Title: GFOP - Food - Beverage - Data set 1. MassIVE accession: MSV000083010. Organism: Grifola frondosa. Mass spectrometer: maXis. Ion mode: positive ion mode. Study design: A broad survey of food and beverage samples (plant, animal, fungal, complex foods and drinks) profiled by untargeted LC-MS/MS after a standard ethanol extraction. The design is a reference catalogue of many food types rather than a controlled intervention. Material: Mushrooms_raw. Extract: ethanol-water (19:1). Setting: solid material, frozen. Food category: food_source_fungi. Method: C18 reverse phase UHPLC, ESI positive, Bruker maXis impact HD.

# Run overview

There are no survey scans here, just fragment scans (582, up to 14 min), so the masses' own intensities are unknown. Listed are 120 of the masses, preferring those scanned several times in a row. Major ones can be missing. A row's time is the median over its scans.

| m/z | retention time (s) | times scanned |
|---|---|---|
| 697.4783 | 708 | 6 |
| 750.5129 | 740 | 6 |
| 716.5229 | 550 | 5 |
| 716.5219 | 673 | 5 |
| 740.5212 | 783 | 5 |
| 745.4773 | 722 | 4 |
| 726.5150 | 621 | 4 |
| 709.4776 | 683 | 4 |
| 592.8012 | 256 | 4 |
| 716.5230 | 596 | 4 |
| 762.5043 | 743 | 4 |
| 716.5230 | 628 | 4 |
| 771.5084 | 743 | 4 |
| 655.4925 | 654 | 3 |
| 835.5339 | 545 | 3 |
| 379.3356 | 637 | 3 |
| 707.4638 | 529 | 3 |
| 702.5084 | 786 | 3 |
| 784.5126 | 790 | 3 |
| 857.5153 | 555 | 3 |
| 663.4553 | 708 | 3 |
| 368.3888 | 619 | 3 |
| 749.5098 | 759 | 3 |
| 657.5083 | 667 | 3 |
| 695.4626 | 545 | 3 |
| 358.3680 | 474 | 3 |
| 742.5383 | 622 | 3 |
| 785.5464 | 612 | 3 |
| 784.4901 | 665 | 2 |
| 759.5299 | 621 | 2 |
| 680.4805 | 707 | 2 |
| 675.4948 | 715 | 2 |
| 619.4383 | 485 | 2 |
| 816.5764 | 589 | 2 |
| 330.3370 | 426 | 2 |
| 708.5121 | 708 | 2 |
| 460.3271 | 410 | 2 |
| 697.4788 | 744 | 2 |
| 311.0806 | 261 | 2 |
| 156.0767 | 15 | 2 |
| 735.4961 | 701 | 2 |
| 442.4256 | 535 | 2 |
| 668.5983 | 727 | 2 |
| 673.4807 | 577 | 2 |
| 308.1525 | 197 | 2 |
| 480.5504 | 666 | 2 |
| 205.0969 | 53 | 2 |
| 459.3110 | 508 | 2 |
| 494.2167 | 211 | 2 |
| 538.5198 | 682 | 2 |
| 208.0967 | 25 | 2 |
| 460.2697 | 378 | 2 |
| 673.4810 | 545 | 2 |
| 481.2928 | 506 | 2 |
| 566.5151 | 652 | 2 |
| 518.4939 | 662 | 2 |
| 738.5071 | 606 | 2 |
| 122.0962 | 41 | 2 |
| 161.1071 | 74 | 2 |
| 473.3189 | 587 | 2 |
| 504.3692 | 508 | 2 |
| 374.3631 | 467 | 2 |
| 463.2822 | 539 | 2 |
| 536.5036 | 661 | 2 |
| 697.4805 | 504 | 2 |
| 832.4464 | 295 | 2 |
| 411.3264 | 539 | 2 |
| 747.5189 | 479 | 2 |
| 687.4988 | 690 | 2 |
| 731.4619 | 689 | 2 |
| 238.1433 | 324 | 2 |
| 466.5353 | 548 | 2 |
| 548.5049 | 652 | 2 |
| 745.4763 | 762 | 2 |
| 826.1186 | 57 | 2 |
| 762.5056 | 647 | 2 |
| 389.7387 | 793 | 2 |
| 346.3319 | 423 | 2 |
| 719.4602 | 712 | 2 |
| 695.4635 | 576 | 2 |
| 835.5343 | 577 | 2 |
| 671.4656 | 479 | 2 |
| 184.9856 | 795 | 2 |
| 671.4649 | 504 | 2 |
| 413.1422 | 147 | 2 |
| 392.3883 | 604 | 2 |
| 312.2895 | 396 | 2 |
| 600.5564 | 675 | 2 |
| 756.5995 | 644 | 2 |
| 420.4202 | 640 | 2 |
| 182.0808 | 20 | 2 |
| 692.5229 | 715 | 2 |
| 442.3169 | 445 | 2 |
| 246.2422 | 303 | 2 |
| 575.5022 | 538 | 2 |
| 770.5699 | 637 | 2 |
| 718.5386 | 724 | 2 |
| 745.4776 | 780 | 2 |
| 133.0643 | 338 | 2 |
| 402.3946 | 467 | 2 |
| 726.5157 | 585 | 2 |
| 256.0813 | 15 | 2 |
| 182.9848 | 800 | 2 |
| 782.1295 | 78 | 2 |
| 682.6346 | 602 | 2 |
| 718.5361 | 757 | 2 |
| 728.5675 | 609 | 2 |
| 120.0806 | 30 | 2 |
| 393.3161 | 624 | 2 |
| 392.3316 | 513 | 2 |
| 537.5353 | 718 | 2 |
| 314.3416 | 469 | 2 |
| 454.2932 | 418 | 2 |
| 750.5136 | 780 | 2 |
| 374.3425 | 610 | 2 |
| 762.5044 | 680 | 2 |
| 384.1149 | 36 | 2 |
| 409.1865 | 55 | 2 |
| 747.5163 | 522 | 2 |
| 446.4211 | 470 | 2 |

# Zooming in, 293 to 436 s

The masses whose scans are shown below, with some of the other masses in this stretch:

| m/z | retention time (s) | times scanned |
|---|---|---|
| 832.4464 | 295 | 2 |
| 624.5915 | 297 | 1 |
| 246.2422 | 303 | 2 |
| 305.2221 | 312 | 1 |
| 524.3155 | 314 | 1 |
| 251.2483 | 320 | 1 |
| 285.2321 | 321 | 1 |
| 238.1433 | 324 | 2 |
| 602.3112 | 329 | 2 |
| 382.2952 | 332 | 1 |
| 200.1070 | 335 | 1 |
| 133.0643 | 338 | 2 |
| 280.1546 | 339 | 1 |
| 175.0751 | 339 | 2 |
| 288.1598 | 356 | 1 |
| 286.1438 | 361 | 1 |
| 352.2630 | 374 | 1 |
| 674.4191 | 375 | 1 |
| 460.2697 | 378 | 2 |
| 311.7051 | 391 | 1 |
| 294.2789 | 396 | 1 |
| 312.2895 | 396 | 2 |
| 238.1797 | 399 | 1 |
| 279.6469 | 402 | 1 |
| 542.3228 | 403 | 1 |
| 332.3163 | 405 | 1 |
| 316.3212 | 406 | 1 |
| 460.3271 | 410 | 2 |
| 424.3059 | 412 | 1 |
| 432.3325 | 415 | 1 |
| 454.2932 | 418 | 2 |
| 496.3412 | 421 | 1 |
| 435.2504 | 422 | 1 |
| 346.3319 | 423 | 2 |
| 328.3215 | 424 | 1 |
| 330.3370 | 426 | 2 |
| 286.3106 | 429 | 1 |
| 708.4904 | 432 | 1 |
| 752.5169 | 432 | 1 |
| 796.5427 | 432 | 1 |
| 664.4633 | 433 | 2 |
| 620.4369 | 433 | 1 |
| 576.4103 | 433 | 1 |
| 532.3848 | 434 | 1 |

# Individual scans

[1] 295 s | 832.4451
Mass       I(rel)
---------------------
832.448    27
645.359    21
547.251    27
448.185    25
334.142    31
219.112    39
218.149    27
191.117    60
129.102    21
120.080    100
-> Small ions: 120.080 C8H10N+. Possible markers: 120.080 (phenylalanine immonium). No confident formula. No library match.

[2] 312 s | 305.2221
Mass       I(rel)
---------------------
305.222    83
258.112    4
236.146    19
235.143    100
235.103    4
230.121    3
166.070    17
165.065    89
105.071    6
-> Best ion formula, uncertain: C18H29N2O2+.
Possible structures for C18H28N2O2 [M+H]+ (probability):
- 17% 6-heptyl-2-(3-methylbutoxy)furo[2,3-d]pyrimidine, CCCCCCCc1cc2cnc(OCCC(C)C)nc2o1
- 83% other
Fragment ions:
- 305.222: C18H29N2O2+ precursor
- 235.143: C13H19N2O2+ loss of C5H10
- 165.065: C8H9N2O2+
- 105.071: C8H9+

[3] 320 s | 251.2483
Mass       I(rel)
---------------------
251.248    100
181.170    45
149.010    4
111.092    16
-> Ion C16H31N2+, likely [M+H]+ of C16H30N2; structure open.
Fragment ions:
- 251.248: C16H31N2+ precursor
- 181.170: C11H21N2+ loss of C5H10
- 111.092: C6H11N2+

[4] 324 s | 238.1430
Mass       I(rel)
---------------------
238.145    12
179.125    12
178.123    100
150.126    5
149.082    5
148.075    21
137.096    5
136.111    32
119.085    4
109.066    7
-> Ion C13H20NO3+, likely [M+H]+ of C13H19NO3; structure open.
Fragment ions:
- 238.145: C13H20NO3+ precursor
- 178.123: C11H16NO+ loss of C2H4O2
- 148.075: C9H10NO+ loss of C4H10O2
- 137.096: C9H13O+
- 136.111: C9H14N+
- 119.085: C9H11+
- 109.066: C7H9O+

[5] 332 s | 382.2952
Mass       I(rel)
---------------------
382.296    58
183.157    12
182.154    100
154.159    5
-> Best ion formula, uncertain: C22H40NO4+.
Fragment ions:
- 382.296: C22H40NO4+ precursor
- 182.154: C11H20NO+
- 154.159: C10H20N+

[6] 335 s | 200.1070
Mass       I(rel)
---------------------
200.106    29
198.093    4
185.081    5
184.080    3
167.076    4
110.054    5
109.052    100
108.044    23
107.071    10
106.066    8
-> Tentatively 3-(4-methylanilino)phenol, Cc1ccc(Nc2cccc(O)c2)cc1 or a related isomer (C13H13NO, [M+H]+). Likely class: Benzene and substituted derivatives.
Fragment ions:
- 200.106: C13H14NO+ precursor
- 109.052: C6H7NO+•
- 108.044: C6H6NO+ loss of C7H8
- 106.066: C7H8N+ loss of C6H6O

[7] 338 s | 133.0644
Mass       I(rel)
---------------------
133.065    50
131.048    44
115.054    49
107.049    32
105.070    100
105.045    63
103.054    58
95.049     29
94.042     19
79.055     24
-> The ion is C9H9O+.
Fragment ions:
- 133.065: C9H9O+ precursor
- 115.054: C9H7+ loss of H2O
- 107.049: C7H7O+ loss of C2H2
- 105.070: C8H9+ loss of CO
- 103.054: C8H7+ loss of CH2O
- 95.049: C6H7O+ loss of C3H2
- 94.042: C6H6O+•
- 79.055: C6H7+ loss of C3H2O

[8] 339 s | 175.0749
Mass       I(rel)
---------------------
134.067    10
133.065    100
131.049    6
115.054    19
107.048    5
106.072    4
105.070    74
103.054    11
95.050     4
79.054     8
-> The ion is C11H11O2+.
Fragment ions:
- 133.065: C9H9O+ loss of C2H2O
- 131.049: C9H7O+ loss of C2H4O
- 115.054: C9H7+ loss of C2H4O2
- 107.048: C7H7O+ loss of C4H4O
- 105.070: C8H9+ loss of C3H2O2
- 103.054: C8H7+ loss of C3H4O2
- 79.054: C6H7+ loss of C5H4O2

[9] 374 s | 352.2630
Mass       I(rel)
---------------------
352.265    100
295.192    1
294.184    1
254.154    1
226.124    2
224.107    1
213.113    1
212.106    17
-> Best ion formula, uncertain: C24H34NO+.
Possible structures for C24H33NO [M+H]+ (probability):
- 21% 1-(4-decoxyphenyl)-N-(4-methylphenyl)methanimine, CCCCCCCCCCOc1ccc(C=Nc2ccc(C)cc2)cc1
- 79% other
Fragment ions:
- 352.265: C24H34NO+ precursor
- 294.184: C20H24NO+ loss of C4H10
- 254.154: C17H20NO+ loss of C7H14
- 224.107: C15H14NO+
- 212.106: C14H14NO+

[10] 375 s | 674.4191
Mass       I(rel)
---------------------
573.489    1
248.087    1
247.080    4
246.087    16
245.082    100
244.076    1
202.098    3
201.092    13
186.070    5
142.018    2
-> Best ion formula, uncertain: C36H61NNaO9+. This ion alone may not settle the call.
Fragment ions:
- 245.082: C14H13O4+
- 201.092: C13H13O2+

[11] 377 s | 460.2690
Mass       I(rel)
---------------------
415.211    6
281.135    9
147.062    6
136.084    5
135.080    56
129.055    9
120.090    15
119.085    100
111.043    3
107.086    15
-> Small ions: 129.055 C6H9O3+, 119.085 C9H11+, 107.086 C8H11+. No confident formula. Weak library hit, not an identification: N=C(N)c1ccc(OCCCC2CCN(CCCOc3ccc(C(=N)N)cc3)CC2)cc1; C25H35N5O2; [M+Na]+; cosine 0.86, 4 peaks.

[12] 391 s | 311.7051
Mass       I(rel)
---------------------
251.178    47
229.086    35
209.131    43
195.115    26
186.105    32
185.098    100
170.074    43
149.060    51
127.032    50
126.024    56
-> No confident formula. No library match.

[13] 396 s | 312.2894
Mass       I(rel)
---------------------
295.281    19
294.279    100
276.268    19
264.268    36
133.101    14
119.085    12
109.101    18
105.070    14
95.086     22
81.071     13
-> Tentatively the lipid SPB 19:2;O2 (C19H37NO2, [M+H]+).
Fragment ions:
- 294.279: C19H36NO+ loss of H2O
- 276.268: C19H34N+ loss of 2 H2O
- 264.268: C18H34N+ loss of CH4O2
- 133.101: C10H13+
- 119.085: C9H11+
- 109.101: C8H13+
- 105.070: C8H9+
- 95.086: C7H11+
- 81.071: C6H9+

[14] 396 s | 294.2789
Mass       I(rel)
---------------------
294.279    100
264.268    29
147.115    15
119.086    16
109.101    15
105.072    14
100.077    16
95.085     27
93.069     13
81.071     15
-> Appears at about the same time as scan 13, and together they fit one molecule, C19H37NO2, as [M+H]+ there and [M+H-H2O]+ here. So this ion is probably C19H36NO+.
Fragment ions:
- 294.279: C19H36NO+ precursor
- 264.268: C18H34N+ loss of CH2O
- 119.086: C9H11+
- 109.101: C8H13+
- 100.077: C5H10NO+
- 95.085: C7H11+
- 93.069: C7H9+

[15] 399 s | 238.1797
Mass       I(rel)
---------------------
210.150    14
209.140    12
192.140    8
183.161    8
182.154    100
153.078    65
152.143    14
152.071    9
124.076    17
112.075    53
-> Ion C14H24NO2+, likely [M+H]+ of C14H23NO2; structure open.
Fragment ions:
- 209.140: C12H19NO2+•
- 182.154: C11H20NO+ loss of C3H4O
- 153.078: C8H11NO2+•
- 152.143: C10H18N+ loss of C4H6O2
- 152.071: C8H10NO2+ loss of C6H14
- 124.076: C7H10NO+
- 112.075: C6H10NO+

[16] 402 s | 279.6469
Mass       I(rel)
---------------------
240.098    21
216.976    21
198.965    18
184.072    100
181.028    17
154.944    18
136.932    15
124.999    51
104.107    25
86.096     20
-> No confident formula. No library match.

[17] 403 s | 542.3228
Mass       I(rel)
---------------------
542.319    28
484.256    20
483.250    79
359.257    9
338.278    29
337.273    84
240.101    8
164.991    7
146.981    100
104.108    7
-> Ion C26H50NNaO7P+, likely [M+Na]+ of C26H50NO7P; structure open. Likely class: Glycerophospholipids.
Fragment ions:
- 542.319: C26H50NNaO7P+ precursor
- 483.250: C23H41NaO7P+ loss of C3H9N
- 164.991: C2H7NaO5P+
- 146.981: C2H5NaO4P+
- 104.108: C5H14NO+

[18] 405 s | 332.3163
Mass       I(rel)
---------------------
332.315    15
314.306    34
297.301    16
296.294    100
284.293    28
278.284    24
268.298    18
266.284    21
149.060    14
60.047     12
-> Ion C19H42NO3+, likely [M+H]+ of C19H41NO3; structure open.
Fragment ions:
- 332.315: C19H42NO3+ precursor
- 314.306: C19H40NO2+ loss of H2O
- 296.294: C19H38NO+ loss of 2 H2O
- 284.293: C18H38NO+ loss of CH4O2
- 278.284: C19H36N+ loss of 3 H2O
- 268.298: C18H38N+ loss of CH2O2 + H2O
- 266.284: C18H36N+

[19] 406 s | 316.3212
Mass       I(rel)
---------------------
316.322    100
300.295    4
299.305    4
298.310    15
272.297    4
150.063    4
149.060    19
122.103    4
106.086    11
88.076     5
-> The ion is C19H42NO2+.

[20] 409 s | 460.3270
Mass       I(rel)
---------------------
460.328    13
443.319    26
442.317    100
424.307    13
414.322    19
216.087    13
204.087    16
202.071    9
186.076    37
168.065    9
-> The ion is C24H46NO7+.
Fragment ions:
- 460.328: C24H46NO7+ precursor
- 442.317: C24H44NO6+ loss of H2O
- 424.307: C24H42NO5+ loss of 2 H2O
- 414.322: C23H44NO5+ loss of CH2O2
- 216.087: C9H14NO5+
- 204.087: C8H14NO5+
- 202.071: C8H12NO5+
- 186.076: C8H12NO4+
- 168.065: C8H10NO3+

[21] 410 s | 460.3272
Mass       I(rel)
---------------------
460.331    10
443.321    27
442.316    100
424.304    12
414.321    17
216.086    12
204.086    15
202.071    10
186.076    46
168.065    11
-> The ion is C24H46NO7+.
Fragment ions:
- 460.331: C24H46NO7+ precursor
- 442.316: C24H44NO6+ loss of H2O
- 424.304: C24H42NO5+ loss of 2 H2O
- 414.321: C23H44NO5+ loss of CH2O2
- 216.086: C9H14NO5+
- 204.086: C8H14NO5+
- 202.071: C8H12NO5+
- 186.076: C8H12NO4+
- 168.065: C8H10NO3+

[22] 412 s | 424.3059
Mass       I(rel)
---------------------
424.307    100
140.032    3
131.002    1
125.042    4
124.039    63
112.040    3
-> The ion is C24H42NO5+.
Fragment ions:
- 424.307: C24H42NO5+ precursor
- 124.039: C6H6NO2+
- 112.040: C5H6NO2+

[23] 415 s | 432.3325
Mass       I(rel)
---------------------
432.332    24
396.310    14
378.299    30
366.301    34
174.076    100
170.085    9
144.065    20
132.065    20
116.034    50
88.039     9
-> Best ion formula, uncertain: C23H46NO6+.
Fragment ions:
- 432.332: C23H46NO6+ precursor
- 396.310: C23H42NO4+ loss of 2 H2O
- 378.299: C23H40NO3+ loss of 3 H2O
- 366.301: C22H40NO3+
- 174.076: C7H12NO4+
- 144.065: C6H10NO3+
- 132.065: C5H10NO3+
- 116.034: C4H6NO3+
- 88.039: C3H6NO2+

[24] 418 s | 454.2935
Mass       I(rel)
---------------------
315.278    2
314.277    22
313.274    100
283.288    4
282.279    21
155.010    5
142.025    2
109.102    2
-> Fragments are those of a lysophosphatidylethanolamine. Mass fits LPE 16:0, C21H44NO7P, as [M+H]+.
Fragment ions:
- 313.274: C19H37O3+
- 282.279: C18H36NO+
- 155.010: C3H8O5P+

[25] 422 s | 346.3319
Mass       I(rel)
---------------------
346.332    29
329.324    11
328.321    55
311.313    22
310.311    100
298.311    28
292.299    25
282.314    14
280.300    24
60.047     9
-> Ion C20H44NO3+, likely [M+H]+ of C20H43NO3; structure open.
Fragment ions:
- 346.332: C20H44NO3+ precursor
- 328.321: C20H42NO2+ loss of H2O
- 310.311: C20H40NO+ loss of 2 H2O
- 298.311: C19H40NO+ loss of CH4O2
- 292.299: C20H38N+ loss of 3 H2O
- 282.314: C19H40N+ loss of CH2O2 + H2O
- 280.300: C19H38N+

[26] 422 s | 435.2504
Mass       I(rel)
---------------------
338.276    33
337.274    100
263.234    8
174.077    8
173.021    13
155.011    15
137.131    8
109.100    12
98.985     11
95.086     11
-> Tentatively the lipid LPA 18:2 (C21H39O7P, [M+H]+). A better scan would help confirm this.
Fragment ions:
- 337.274: C21H37O3+ loss of H3PO4
- 173.021: C3H10O6P+
- 155.011: C3H8O5P+
- 98.985: H4O4P+
- 95.086: C7H11+

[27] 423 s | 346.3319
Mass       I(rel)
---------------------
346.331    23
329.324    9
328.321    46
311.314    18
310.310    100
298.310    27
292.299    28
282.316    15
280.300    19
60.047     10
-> Ion C20H44NO3+, likely [M+H]+ of C20H43NO3; structure open.
Fragment ions:
- 346.331: C20H44NO3+ precursor
- 328.321: C20H42NO2+ loss of H2O
- 310.310: C20H40NO+ loss of 2 H2O
- 298.310: C19H40NO+ loss of CH4O2
- 292.299: C20H38N+ loss of 3 H2O
- 282.316: C19H40N+ loss of CH2O2 + H2O
- 280.300: C19H38N+

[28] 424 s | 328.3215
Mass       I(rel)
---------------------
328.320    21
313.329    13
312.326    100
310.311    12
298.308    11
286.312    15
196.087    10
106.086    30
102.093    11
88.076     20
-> The ion is C20H42NO2+.

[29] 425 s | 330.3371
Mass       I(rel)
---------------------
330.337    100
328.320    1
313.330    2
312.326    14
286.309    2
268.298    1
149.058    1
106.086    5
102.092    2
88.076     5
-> The ion is C20H44NO2+. Likely class: Fatty Acyls.
Fragment ions:
- 330.337: C20H44NO2+ precursor
- 312.326: C20H42NO+ loss of H2O
- 286.309: C18H40NO+ loss of C2H4O

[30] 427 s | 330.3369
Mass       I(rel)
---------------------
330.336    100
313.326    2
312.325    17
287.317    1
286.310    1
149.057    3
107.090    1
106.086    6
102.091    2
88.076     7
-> The ion is C20H44NO2+.
Fragment ions:
- 330.336: C20H44NO2+ precursor
- 312.325: C20H42NO+ loss of H2O
- 286.310: C18H40NO+ loss of C2H4O

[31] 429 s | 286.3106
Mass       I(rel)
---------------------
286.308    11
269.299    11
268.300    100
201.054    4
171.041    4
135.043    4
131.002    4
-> Ion C18H40NO+, likely [M+H]+ of C18H39NO; structure open.
Fragment ions:
- 286.308: C18H40NO+ precursor
- 268.300: C18H38N+ loss of H2O

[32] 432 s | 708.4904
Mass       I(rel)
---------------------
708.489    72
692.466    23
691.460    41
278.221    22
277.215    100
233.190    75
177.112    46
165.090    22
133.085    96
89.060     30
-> Ion C36H70NO12+, likely [M+NH4]+ of C36H66O12; structure open.
Possible structures for C36H66O12 [M+NH4]+ (probability):
- 44% Octoxynol-11, CC(C)(C)CC(C)(C)c1ccc(OCCOCCOCCOCCOCCOCCOCCOCCOCCOCCOCCO)cc1
- 20% CCCCCCCCc1ccc(OCCOCCOCCOCCOCCOCCOCCOCCOCCOCCOCCO)cc1
- 36% other
Fragment ions:
- 708.489: C36H70NO12+ precursor
- 691.460: C36H67O12+ loss of NH3
- 277.215: C18H29O2+
- 233.190: C16H25O+
- 177.112: C8H17O4+
- 165.090: C10H13O2+
- 133.085: C6H13O3+
- 89.060: C4H9O2+

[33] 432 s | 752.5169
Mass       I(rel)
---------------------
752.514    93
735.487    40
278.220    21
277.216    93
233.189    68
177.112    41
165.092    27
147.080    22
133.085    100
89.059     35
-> Ion C38H74NO13+, likely [M+NH4]+ of C38H70O13; structure open.
Possible structures for C38H70O13 [M+NH4]+ (probability):
- 48% CC(C)(C)CC(C)(C)c1ccc(OCCOCCOCCOCCOCCOCCOCCOCCOCCOCCOCCOCCO)cc1
- 12% CCCCCCCCc1ccc(OCCOCCOCCOCCOCCOCCOCCOCCOCCOCCOCCOCCO)cc1
- 40% other
Fragment ions:
- 752.514: C38H74NO13+ precursor
- 735.487: C38H71O13+ loss of NH3
- 277.216: C18H29O2+
- 233.189: C16H25O+
- 177.112: C8H17O4+
- 165.092: C10H13O2+
- 147.080: C10H11O+
- 133.085: C6H13O3+
- 89.059: C4H9O2+

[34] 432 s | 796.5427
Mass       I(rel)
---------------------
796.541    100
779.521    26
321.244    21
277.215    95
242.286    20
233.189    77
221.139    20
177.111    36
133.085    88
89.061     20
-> The ion is C40H78NO14+.
Fragment ions:
- 796.541: C40H78NO14+ precursor
- 321.244: C20H33O3+
- 277.215: C18H29O2+
- 242.286: C16H36N+
- 233.189: C16H25O+
- 221.139: C10H21O5+
- 133.085: C6H13O3+
- 89.061: C4H9O2+

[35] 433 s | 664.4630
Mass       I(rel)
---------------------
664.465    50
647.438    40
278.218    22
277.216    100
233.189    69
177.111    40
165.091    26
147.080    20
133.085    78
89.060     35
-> Ion C34H66NO11+, likely [M+NH4]+ of C34H62O11; structure open.
Possible structures for C34H62O11 [M+NH4]+ (probability):
- 47% Oxtoxynol-10, CC(C)(C)CC(C)(C)c1ccc(OCCOCCOCCOCCOCCOCCOCCOCCOCCOCCO)cc1
- 9% CCCCCCCCc1ccc(OCCOCCOCCOCCOCCOCCOCCOCCOCCOCCO)cc1
- 3% CCCCCC(C)(C)c1ccc(OCCOCCOCCOCCOCCOCCOCCOCCOCCOCCO)cc1
- 41% other
Fragment ions:
- 664.465: C34H66NO11+ precursor
- 647.438: C34H63O11+ loss of NH3
- 277.216: C18H29O2+
- 233.189: C16H25O+
- 177.111: C8H17O4+
- 165.091: C10H13O2+
- 147.080: C10H11O+
- 133.085: C6H13O3+
- 89.060: C4H9O2+

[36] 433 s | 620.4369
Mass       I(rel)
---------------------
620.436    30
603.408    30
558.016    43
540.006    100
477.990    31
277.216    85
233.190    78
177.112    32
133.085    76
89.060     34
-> The ion is C32H62NO10+. Likely class: Benzene and substituted derivatives.
Fragment ions:
- 620.436: C32H62NO10+ precursor
- 603.408: C32H59O10+ loss of NH3
- 277.216: C18H29O2+
- 233.190: C16H25O+
- 177.112: C8H17O4+
- 133.085: C6H13O3+
- 89.060: C4H9O2+

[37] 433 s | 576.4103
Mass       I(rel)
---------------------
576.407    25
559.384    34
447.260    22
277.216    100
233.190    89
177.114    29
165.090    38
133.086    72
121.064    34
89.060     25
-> The ion is C30H58NO9+.
Fragment ions:
- 576.407: C30H58NO9+ precursor
- 559.384: C30H55O9+ loss of NH3
- 447.260: C22H39O9+
- 277.216: C18H29O2+
- 233.190: C16H25O+
- 177.114: C11H15NO+•
- 165.090: C10H13O2+
- 133.086: C6H13O3+
- 121.064: C8H9O+
- 89.060: C4H9O2+

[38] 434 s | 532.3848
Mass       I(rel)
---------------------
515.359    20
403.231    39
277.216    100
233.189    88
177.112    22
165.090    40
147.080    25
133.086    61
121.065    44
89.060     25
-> [M+NH4]+ of C28H50O8, probably CC(C)(C)CC(C)(C)c1ccc(OCCOCCOCCOCCOCCOCCOCCO)cc1. Likely class: Benzene and substituted derivatives.
Possible structures for C28H50O8 [M+NH4]+ (probability):
- 76% CC(C)(C)CC(C)(C)c1ccc(OCCOCCOCCOCCOCCOCCOCCO)cc1
- 24% other
Fragment ions:
- 515.359: C28H51O8+ loss of NH3
- 403.231: C20H35O8+ (piece *c1ccc(OCCOCCOCCOCCOCCOCCOCCO)cc1)
- 277.216: C18H29O2+ (piece *CCOCCOc1ccc(C(C)(C)CC(C)(C)C)cc1)
- 233.189: C16H25O+ (piece *CCOc1ccc(C(C)(C)CC(C)(C)C)cc1)
- 165.090: C10H13O2+
- 147.080: C10H11O+
- 121.065: C8H9O+

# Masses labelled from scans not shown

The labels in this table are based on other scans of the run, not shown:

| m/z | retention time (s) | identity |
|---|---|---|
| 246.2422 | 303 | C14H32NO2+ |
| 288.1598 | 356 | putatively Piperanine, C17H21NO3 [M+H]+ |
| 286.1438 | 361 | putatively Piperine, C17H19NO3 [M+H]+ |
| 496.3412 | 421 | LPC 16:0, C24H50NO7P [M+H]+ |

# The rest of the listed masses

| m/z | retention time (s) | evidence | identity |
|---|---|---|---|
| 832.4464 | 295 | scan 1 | unassigned |
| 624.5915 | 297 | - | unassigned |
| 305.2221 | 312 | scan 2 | tentatively C18H29N2O2+ |
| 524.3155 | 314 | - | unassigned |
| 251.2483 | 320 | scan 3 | probably C16H30N2 [M+H]+ |
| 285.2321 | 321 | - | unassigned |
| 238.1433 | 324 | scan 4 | probably C13H19NO3 [M+H]+ |
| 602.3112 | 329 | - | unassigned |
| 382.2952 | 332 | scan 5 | tentatively C22H40NO4+ |
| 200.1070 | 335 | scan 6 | tentatively 3-(4-methylanilino)phenol or an isomer, C13H13NO [M+H]+ |
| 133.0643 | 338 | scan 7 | C9H9O+ |
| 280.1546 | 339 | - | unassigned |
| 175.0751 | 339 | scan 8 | C11H11O2+ |
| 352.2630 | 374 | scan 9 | tentatively C24H34NO+ |
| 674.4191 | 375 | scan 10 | tentatively C36H61NNaO9+ |
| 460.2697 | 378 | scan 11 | unassigned |
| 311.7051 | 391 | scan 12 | unassigned |
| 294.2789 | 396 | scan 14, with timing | probably [M+H-H2O]+ of the molecule that gives 312.2895 (tentatively SPB 19:2;O2) |
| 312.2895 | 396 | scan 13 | tentatively SPB 19:2;O2, C19H37NO2 [M+H]+ |
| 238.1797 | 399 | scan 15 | probably C14H23NO2 [M+H]+ |
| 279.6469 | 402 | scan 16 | unassigned |
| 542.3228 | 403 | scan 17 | probably C26H50NO7P [M+Na]+ |
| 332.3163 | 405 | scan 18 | probably C19H41NO3 [M+H]+ |
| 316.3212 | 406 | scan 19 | probably C19H42NO2+ |
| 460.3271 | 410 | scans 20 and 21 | C24H46NO7+ |
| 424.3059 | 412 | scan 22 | C24H42NO5+ |
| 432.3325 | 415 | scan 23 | tentatively C23H46NO6+ |
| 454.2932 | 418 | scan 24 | LPE 16:0, C21H44NO7P [M+H]+ |
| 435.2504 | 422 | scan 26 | tentatively LPA 18:2, C21H39O7P [M+H]+ |
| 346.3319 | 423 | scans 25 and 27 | probably C20H43NO3 [M+H]+ |
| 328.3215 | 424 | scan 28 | probably C20H42NO2+ |
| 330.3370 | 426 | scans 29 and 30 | C20H44NO2+ |
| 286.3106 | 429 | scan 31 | probably C18H39NO [M+H]+ |
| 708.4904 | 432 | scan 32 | probably C36H66O12 [M+NH4]+, in a PEG-type series, so probably a contaminant |
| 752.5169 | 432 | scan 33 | probably C38H70O13 [M+NH4]+, in a PEG-type series, so probably a contaminant |
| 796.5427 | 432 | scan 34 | C40H78NO14+, in a PEG-type series, so probably a contaminant |
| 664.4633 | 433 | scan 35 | probably C34H62O11 [M+NH4]+, in a PEG-type series, so probably a contaminant |
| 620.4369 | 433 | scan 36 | C32H62NO10+, in a PEG-type series, so probably a contaminant |
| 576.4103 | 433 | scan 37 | C30H58NO9+, in a PEG-type series, so probably a contaminant |
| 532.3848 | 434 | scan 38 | likely CC(C)(C)CC(C)(C)c1ccc(OCCOCCOCCOCCOCCOCCOCCO)cc1, C28H50O8 [M+NH4]+, usually a lab contaminant |

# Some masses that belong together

- At 396 s, 2 masses probably come from one molecule, tentatively SPB 19:2;O2 (C19H37NO2): 312.2895 [M+H]+ and 294.2789 [M+H-H2O]+.